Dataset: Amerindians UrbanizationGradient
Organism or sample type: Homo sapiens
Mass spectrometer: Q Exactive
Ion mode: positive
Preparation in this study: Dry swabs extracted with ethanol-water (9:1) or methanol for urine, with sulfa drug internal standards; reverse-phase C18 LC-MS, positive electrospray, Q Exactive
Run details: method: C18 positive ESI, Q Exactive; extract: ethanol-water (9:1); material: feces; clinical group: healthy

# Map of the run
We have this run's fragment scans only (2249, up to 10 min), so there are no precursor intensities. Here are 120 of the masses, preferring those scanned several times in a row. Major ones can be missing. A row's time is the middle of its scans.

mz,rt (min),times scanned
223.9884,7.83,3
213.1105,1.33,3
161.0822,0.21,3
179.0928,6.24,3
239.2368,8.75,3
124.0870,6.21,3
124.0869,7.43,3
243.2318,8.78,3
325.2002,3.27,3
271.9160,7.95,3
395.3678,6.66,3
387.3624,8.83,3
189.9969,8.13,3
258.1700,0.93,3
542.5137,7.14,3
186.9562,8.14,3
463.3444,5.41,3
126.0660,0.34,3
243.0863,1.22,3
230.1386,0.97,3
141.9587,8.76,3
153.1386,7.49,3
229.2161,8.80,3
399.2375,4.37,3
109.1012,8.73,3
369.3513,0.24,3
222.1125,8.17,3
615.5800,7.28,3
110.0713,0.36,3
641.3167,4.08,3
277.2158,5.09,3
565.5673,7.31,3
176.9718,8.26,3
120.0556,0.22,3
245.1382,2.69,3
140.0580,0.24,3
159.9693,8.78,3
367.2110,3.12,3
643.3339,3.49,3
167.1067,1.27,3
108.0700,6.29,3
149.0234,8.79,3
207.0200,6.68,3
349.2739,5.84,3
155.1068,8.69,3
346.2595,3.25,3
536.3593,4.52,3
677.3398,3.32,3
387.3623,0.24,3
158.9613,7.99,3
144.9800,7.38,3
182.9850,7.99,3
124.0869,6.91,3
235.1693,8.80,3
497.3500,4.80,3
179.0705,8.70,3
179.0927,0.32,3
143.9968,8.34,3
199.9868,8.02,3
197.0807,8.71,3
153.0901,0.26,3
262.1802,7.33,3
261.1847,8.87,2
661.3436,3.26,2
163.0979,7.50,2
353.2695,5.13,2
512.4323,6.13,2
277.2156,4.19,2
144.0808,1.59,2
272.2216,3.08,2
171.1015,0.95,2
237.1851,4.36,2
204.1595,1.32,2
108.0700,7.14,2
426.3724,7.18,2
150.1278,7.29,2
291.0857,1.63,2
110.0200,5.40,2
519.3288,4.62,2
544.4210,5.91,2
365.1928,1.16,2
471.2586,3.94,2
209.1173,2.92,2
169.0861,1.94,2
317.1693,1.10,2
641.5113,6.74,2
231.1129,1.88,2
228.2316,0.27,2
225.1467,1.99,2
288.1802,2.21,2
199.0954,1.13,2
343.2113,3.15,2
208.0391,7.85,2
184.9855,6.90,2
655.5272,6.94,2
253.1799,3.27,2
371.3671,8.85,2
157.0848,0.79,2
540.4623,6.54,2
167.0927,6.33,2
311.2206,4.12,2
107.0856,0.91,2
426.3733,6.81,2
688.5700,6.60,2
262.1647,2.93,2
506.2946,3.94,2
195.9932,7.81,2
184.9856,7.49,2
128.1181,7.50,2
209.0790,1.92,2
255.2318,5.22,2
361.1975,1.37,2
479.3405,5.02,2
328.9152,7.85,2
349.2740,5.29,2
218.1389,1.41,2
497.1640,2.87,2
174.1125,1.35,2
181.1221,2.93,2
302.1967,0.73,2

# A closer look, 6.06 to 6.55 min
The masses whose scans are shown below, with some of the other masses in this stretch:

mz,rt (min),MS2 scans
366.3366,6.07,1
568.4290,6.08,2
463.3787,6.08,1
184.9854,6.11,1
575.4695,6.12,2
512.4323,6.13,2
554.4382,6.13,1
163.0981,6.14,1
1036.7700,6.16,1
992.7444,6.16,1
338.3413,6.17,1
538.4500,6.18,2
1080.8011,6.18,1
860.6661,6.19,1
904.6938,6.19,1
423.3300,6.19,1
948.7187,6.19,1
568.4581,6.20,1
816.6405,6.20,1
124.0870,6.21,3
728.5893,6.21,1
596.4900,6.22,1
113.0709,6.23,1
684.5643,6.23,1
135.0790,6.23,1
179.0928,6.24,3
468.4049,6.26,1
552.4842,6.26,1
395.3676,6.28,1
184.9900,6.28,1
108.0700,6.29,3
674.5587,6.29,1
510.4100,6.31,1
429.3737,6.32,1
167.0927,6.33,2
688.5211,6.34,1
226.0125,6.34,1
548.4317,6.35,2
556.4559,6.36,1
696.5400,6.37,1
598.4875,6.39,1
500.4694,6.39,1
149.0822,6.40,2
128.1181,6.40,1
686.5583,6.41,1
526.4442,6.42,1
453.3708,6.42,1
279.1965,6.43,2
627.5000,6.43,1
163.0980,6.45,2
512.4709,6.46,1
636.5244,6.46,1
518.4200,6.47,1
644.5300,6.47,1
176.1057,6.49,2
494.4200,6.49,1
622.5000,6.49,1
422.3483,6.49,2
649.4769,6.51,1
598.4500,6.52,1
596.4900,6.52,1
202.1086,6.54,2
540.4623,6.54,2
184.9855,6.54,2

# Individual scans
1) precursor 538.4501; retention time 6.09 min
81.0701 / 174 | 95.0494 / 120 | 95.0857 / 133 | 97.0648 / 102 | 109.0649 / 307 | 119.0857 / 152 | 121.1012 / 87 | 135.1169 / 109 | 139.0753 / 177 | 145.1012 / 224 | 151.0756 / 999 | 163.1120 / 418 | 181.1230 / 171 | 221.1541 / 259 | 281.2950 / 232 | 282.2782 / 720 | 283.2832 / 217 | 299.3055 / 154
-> Best ion formula, uncertain: C32H60NO5+. A better scan would help confirm this.

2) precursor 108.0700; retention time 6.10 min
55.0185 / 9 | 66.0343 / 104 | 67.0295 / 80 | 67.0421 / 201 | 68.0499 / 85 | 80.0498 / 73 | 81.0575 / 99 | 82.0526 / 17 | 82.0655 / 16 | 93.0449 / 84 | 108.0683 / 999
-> By mass alone: 93.0449 C5H5N2+, 80.0498 C5H6N+, 68.0499 C4H6N+, 67.0295 C3H3N2+, 66.0343 C4H4N+.

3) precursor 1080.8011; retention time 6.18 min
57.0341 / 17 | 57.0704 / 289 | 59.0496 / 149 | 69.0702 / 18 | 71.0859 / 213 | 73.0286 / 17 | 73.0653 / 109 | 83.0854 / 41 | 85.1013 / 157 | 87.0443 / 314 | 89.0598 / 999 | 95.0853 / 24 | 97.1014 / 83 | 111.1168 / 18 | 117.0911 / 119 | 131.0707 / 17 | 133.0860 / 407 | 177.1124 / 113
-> Likely formula C54H110O19 ([M+NH4]+, ion C54H114NO19+). Likely class: Organooxygen compounds.
Candidates for C54H110O19 [M+NH4]+, with the chance of each: CCCCCCCCCCCCCCCCCCOCCOCCOCCOCCOCCOCCOCCOCCOCCOCCOCCOCCOCCOCCOCCOCCOCCOCCO, p=0.48; none of these, p=0.52

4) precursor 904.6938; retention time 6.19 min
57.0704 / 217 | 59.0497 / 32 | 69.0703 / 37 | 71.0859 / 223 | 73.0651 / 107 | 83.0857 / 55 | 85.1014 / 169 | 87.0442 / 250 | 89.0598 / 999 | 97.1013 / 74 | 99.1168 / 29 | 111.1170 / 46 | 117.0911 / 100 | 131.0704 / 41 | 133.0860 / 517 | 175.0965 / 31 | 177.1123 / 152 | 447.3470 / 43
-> Likely formula C46H94O15 ([M+NH4]+, ion C46H98NO15+). Likely class: Organooxygen compounds.
Candidates for C46H94O15 [M+NH4]+, with the chance of each: CCCCCCCCCCCCCCCCCCOCCOCCOCCOCCOCCOCCOCCOCCOCCOCCOCCOCCOCCOCCO, p=0.49; none of these, p=0.51

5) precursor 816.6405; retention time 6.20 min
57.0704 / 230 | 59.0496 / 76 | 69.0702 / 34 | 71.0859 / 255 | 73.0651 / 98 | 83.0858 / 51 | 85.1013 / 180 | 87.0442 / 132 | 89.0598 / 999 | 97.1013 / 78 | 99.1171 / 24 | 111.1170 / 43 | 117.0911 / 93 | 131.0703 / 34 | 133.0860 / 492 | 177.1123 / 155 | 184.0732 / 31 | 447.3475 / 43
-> Likely formula C42H86O13 ([M+NH4]+, ion C42H90NO13+). Likely class: Organooxygen compounds.
Candidates for C42H86O13 [M+NH4]+, with the chance of each: CCCCCCCCCCCCCCCCCCOCCOCCOCCOCCOCCOCCOCCOCCOCCOCCOCCOCCO, p=0.49; none of these, p=0.51

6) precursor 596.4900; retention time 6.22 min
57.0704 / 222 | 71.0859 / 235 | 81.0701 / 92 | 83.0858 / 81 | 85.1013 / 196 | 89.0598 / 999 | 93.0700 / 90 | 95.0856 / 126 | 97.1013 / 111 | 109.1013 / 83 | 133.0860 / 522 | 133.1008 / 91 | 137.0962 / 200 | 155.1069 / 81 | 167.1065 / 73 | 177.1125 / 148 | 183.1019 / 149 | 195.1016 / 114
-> By mass alone: 95.0856 C7H11+, 89.0598 C4H9O2+, 85.1013 C6H13+, 71.0859 C5H11+, 57.0704 C4H9+.

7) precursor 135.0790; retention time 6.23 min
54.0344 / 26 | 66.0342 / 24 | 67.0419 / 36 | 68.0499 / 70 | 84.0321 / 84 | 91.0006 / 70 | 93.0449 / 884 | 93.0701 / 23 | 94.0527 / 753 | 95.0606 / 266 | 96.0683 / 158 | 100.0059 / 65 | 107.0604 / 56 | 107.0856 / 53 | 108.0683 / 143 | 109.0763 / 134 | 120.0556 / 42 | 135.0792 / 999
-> Mass differences fit HCN to 108.0683. By mass alone: 107.0856 C8H11+, 107.0604 C6H7N2+, 95.0606 C5H7N2+, 93.0449 C5H5N2+, 68.0499 C4H6N+.

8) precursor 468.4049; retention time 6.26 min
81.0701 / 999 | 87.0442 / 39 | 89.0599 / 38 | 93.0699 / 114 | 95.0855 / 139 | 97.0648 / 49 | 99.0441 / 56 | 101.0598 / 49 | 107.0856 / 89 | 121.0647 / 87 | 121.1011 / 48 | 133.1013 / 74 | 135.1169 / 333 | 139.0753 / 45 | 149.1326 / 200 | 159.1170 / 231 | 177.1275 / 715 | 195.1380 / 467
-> Likely formula C28H50O4 ([M+NH4]+, ion C28H54NO4+).

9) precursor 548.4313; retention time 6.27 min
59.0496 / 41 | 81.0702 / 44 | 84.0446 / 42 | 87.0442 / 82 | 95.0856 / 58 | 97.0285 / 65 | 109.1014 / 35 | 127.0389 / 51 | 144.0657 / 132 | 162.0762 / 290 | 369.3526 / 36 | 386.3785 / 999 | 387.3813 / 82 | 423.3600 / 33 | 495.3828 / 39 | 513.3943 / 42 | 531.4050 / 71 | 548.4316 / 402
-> Best ion formula, uncertain: C33H58NO5+.

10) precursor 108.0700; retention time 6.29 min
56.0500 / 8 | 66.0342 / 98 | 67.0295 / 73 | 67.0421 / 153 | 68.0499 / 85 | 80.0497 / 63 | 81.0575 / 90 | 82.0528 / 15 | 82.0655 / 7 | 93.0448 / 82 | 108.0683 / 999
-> By mass alone: 93.0448 C5H5N2+, 80.0497 C5H6N+, 68.0499 C4H6N+, 67.0295 C3H3N2+, 66.0342 C4H4N+.

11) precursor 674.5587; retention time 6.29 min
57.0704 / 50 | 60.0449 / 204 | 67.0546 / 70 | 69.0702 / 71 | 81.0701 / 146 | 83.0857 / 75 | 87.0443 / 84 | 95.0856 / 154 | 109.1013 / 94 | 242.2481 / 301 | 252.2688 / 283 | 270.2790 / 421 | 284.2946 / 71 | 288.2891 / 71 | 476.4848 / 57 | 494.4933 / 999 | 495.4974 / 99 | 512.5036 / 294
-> Likely formula C38H75NO8 ([M+H]+, ion C38H76NO8+). Likely class: Sphingolipids.

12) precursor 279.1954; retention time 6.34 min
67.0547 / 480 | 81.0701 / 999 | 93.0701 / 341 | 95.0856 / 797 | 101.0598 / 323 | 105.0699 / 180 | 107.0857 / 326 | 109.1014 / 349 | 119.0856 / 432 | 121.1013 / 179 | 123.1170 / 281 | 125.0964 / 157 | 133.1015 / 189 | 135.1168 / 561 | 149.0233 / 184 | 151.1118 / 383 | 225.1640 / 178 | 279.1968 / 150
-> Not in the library, but it fragments like b-Caryophyllene oxide (C=C1CCC2OC2(C)CCC2C1CC2(C)C) offset by +58.0055 = +C2H2O2. Ion C17H27O3+, neutral C17H26O3. The link is tentative.

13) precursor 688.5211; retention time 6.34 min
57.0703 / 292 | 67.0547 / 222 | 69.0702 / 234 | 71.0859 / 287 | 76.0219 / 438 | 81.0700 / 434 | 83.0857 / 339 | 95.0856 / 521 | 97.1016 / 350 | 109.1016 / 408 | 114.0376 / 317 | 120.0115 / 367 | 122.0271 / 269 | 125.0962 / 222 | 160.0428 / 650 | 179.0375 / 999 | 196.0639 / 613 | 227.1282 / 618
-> By mass alone: 109.1016 C8H13+, 97.1016 C7H13+, 95.0856 C7H11+, 83.0857 C6H11+, 81.0700 C6H9+.

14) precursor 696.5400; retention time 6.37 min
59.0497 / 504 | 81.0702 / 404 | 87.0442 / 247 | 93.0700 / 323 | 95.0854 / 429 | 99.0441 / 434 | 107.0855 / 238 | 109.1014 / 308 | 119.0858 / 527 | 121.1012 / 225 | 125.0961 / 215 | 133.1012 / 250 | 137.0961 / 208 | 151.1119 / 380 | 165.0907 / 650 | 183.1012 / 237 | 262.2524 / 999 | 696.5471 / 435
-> Elutes with scan 11, and the two masses fit one molecule, C38H75NO8, as [M+H]+ there and [M+Na]+ here. Likely the lipid HexCer 32:0;O2 (C38H75NO8, [M+Na]+). Another ion of the same compound would help confirm this.

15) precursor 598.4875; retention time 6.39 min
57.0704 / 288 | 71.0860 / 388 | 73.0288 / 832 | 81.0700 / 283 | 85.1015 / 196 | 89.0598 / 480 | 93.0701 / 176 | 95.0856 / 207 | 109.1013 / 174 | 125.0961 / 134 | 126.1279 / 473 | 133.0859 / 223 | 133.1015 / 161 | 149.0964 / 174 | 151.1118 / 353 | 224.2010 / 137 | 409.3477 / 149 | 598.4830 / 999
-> By mass alone: 126.1279 C8H16N+, 89.0598 C4H9O2+, 73.0288 C3H5O2+, 71.0860 C5H11+, 57.0704 C4H9+.

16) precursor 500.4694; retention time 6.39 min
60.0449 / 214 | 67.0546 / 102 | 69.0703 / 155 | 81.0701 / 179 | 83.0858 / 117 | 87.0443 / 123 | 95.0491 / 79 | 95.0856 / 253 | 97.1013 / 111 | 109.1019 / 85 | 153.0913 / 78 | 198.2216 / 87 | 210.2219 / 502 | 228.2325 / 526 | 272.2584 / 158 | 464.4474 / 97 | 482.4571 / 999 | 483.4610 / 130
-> Likely the lipid Cer 30:0;O3 (C30H61NO4, [M+H]+).

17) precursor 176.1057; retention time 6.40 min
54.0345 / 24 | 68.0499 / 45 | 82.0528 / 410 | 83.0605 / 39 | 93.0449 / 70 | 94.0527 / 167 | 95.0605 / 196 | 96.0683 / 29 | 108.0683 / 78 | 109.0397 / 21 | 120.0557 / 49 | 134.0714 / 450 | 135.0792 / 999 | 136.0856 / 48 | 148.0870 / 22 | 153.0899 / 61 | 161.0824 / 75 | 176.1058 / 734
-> By mass alone: 134.0714 C7H8N3+.

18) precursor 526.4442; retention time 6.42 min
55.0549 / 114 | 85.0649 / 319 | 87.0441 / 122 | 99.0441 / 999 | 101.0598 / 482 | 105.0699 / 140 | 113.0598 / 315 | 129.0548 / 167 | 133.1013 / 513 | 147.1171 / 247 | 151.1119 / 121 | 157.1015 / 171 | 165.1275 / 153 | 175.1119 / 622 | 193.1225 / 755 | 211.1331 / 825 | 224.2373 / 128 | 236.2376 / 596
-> Candidate ion formulas, none certain: C31H60NO5+ 0.46. By mass alone: 157.1015 C12H13+, 147.1171 C11H15+, 129.0548 C6H9O3+, 105.0699 C8H9+, 85.0649 C5H9O+.

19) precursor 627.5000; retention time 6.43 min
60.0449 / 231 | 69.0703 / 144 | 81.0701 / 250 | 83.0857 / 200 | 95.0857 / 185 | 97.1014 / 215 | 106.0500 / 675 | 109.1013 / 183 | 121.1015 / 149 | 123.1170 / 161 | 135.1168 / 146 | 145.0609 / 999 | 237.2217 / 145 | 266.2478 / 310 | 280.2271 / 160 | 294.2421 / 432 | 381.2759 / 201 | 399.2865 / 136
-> By mass alone: 145.0609 C5H9N2O3+, 106.0500 C3H8NO3+, 97.1014 C7H13+, 81.0701 C6H9+, 60.0449 C2H6NO+.

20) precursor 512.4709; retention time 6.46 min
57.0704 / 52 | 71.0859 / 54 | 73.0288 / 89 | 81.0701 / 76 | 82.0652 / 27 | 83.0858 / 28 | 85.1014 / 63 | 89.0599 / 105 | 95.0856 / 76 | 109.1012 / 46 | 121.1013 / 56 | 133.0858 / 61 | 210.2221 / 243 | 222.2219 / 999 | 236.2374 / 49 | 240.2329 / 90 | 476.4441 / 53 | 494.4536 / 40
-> By mass alone: 95.0856 C7H11+, 89.0599 C4H9O2+, 85.1014 C6H13+, 81.0701 C6H9+, 73.0288 C3H5O2+.

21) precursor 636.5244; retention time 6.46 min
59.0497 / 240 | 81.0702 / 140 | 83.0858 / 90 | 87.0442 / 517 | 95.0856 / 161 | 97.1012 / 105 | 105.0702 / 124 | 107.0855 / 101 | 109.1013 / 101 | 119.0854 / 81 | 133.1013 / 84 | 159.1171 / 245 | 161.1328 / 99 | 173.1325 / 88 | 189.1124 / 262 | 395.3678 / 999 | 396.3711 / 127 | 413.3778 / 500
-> Best ion formula, uncertain: C38H70NO6+.

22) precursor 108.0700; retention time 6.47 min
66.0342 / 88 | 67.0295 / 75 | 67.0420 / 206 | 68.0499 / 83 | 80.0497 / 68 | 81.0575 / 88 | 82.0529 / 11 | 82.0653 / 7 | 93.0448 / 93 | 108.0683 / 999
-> By mass alone: 93.0448 C5H5N2+, 80.0497 C5H6N+, 68.0499 C4H6N+, 67.0295 C3H3N2+, 66.0342 C4H4N+.

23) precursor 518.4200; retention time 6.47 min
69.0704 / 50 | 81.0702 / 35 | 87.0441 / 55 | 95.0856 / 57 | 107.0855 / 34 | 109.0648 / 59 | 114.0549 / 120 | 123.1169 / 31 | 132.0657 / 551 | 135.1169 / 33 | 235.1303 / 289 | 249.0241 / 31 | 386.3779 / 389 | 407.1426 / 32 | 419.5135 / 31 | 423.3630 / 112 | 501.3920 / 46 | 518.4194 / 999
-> Likely formula C32H55NO4 ([M+H]+, ion C32H56NO4+). Likely class: Steroids and steroid derivatives.

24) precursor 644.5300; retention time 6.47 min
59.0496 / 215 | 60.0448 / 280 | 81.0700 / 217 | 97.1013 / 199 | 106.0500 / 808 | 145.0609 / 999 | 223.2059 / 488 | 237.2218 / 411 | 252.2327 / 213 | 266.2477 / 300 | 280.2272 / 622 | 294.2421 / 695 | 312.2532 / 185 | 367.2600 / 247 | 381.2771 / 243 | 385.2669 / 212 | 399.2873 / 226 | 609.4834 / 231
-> By mass alone: 145.0609 C5H9N2O3+, 106.0500 C3H8NO3+, 81.0700 C6H9+, 60.0448 C2H6NO+, 59.0496 C3H7O+.

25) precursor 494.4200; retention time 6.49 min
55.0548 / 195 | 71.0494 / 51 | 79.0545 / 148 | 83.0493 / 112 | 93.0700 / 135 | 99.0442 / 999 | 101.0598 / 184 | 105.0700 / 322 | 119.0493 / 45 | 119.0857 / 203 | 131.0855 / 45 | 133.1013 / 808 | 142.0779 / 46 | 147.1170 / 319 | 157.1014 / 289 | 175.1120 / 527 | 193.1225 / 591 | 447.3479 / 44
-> Likely formula C30H52O4 ([M+NH4]+, ion C30H56NO4+).

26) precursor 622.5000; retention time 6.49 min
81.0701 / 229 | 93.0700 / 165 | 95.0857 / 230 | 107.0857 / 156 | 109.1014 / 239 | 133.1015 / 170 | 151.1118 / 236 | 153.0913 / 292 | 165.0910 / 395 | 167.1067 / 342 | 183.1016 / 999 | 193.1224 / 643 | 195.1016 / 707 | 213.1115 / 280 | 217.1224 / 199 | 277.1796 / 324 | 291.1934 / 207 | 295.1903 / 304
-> By mass alone: 109.1014 C8H13+, 107.0857 C8H11+, 95.0857 C7H11+, 93.0700 C7H9+, 81.0701 C6H9+.

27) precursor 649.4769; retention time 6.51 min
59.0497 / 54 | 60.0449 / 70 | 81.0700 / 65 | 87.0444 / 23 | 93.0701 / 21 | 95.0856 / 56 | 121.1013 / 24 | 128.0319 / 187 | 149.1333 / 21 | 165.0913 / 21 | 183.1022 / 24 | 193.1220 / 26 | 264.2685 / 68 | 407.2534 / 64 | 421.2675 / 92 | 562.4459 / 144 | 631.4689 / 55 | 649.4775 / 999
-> [M+Na]+ of C35H66N2O7; a weak lead is CCCCCCCCCCCCCCCCC(=O)OC(CCCCCC)CCCCCC(=O)NCC(=O)NC(CO)C(=O)O or something close to it. Another ion of the same compound would help confirm this.

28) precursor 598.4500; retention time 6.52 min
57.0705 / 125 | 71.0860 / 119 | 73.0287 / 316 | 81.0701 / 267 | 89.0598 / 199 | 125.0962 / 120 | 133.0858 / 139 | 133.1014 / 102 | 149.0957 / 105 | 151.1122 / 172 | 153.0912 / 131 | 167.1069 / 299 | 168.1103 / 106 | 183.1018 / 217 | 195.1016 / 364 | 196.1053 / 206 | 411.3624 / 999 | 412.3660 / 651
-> Likely formula C30H60O10 ([M+NH4]+, ion C30H64NO10+). A better scan would help confirm this.
Candidates for C30H60O10 [M+NH4]+, with the chance of each: CCCCCCCCCCCCCC(=O)OCCOCCOCCOCCOCCOCCOCCOCCO, p=0.34; none of these, p=0.66

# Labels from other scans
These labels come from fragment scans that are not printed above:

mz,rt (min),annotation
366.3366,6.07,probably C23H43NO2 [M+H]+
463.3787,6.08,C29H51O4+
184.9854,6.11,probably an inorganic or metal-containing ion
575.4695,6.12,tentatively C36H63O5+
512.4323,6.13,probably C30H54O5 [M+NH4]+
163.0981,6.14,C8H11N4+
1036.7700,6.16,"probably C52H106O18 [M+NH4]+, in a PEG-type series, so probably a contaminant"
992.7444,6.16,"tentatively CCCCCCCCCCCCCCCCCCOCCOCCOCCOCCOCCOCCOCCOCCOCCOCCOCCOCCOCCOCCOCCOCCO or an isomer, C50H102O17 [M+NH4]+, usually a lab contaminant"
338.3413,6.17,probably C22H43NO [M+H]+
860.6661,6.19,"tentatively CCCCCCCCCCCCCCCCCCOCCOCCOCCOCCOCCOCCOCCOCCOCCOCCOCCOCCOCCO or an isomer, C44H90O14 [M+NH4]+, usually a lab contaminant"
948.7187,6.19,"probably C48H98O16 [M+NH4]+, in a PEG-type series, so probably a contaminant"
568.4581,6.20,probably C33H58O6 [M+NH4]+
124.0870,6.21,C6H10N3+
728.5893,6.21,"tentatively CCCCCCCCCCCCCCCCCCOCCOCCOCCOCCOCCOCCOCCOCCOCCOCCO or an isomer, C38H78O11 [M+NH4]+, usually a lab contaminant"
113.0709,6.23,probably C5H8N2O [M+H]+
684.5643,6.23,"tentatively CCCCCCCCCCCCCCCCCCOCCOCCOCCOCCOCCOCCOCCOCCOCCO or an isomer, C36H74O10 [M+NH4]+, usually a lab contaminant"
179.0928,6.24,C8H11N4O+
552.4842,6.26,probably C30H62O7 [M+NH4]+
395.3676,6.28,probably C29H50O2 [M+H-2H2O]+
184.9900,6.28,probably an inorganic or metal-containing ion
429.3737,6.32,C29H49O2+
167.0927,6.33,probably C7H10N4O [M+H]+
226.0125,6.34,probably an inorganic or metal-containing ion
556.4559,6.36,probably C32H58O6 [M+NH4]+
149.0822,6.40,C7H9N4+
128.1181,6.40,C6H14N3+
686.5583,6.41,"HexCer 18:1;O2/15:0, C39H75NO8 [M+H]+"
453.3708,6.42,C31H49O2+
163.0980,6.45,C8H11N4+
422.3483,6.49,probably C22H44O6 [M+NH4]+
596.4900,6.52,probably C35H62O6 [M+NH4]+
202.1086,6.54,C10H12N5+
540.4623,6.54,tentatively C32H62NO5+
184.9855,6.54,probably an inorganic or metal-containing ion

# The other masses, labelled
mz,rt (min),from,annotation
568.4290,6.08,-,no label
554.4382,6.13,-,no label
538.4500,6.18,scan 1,tentatively C32H60NO5+
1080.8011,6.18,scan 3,probably C54H110O19 [M+NH4]+
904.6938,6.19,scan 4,"probably C46H94O15 [M+NH4]+, in a PEG-type series, so probably a contaminant"
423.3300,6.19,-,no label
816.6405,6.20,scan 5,"probably C42H86O13 [M+NH4]+, in a PEG-type series, so probably a contaminant"
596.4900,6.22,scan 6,no label
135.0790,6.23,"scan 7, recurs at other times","no label (perhaps background, or a peak's tail)"
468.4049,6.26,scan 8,probably C28H50O4 [M+NH4]+
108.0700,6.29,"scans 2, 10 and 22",no label
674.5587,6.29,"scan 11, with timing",probably [M+H]+ of the molecule that gives 696.5400 (likely HexCer 32:0;O2)
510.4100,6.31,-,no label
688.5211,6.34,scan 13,no label
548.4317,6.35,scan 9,tentatively C33H58NO5+
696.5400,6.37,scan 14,"likely HexCer 32:0;O2, C38H75NO8 [M+Na]+"
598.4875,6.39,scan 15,no label
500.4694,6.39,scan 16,"likely Cer 30:0;O3, C30H61NO4 [M+H]+"
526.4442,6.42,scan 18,no label
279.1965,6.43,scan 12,C17H27O3+
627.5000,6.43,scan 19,no label
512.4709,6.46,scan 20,no label
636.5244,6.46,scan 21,tentatively C38H70NO6+
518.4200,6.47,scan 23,probably C32H55NO4 [M+H]+
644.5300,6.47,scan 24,no label
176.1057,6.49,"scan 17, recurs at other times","no label (perhaps background, or a peak's tail)"
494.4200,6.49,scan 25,probably C30H52O4 [M+NH4]+
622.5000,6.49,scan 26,no label
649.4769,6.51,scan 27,"tentatively CCCCCCCCCCCCCCCCC(=O)OC(CCCCCC)CCCCCC(=O)NCC(=O)NC(CO)C(=O)O or an isomer, C35H66N2O7 [M+Na]+"
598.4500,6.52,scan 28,probably C30H60O10 [M+NH4]+

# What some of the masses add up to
- At 6.37 min, 2 masses probably come from one molecule, likely HexCer 32:0;O2 (C38H75NO8): 696.5400 [M+Na]+ and 674.5587 [M+H]+.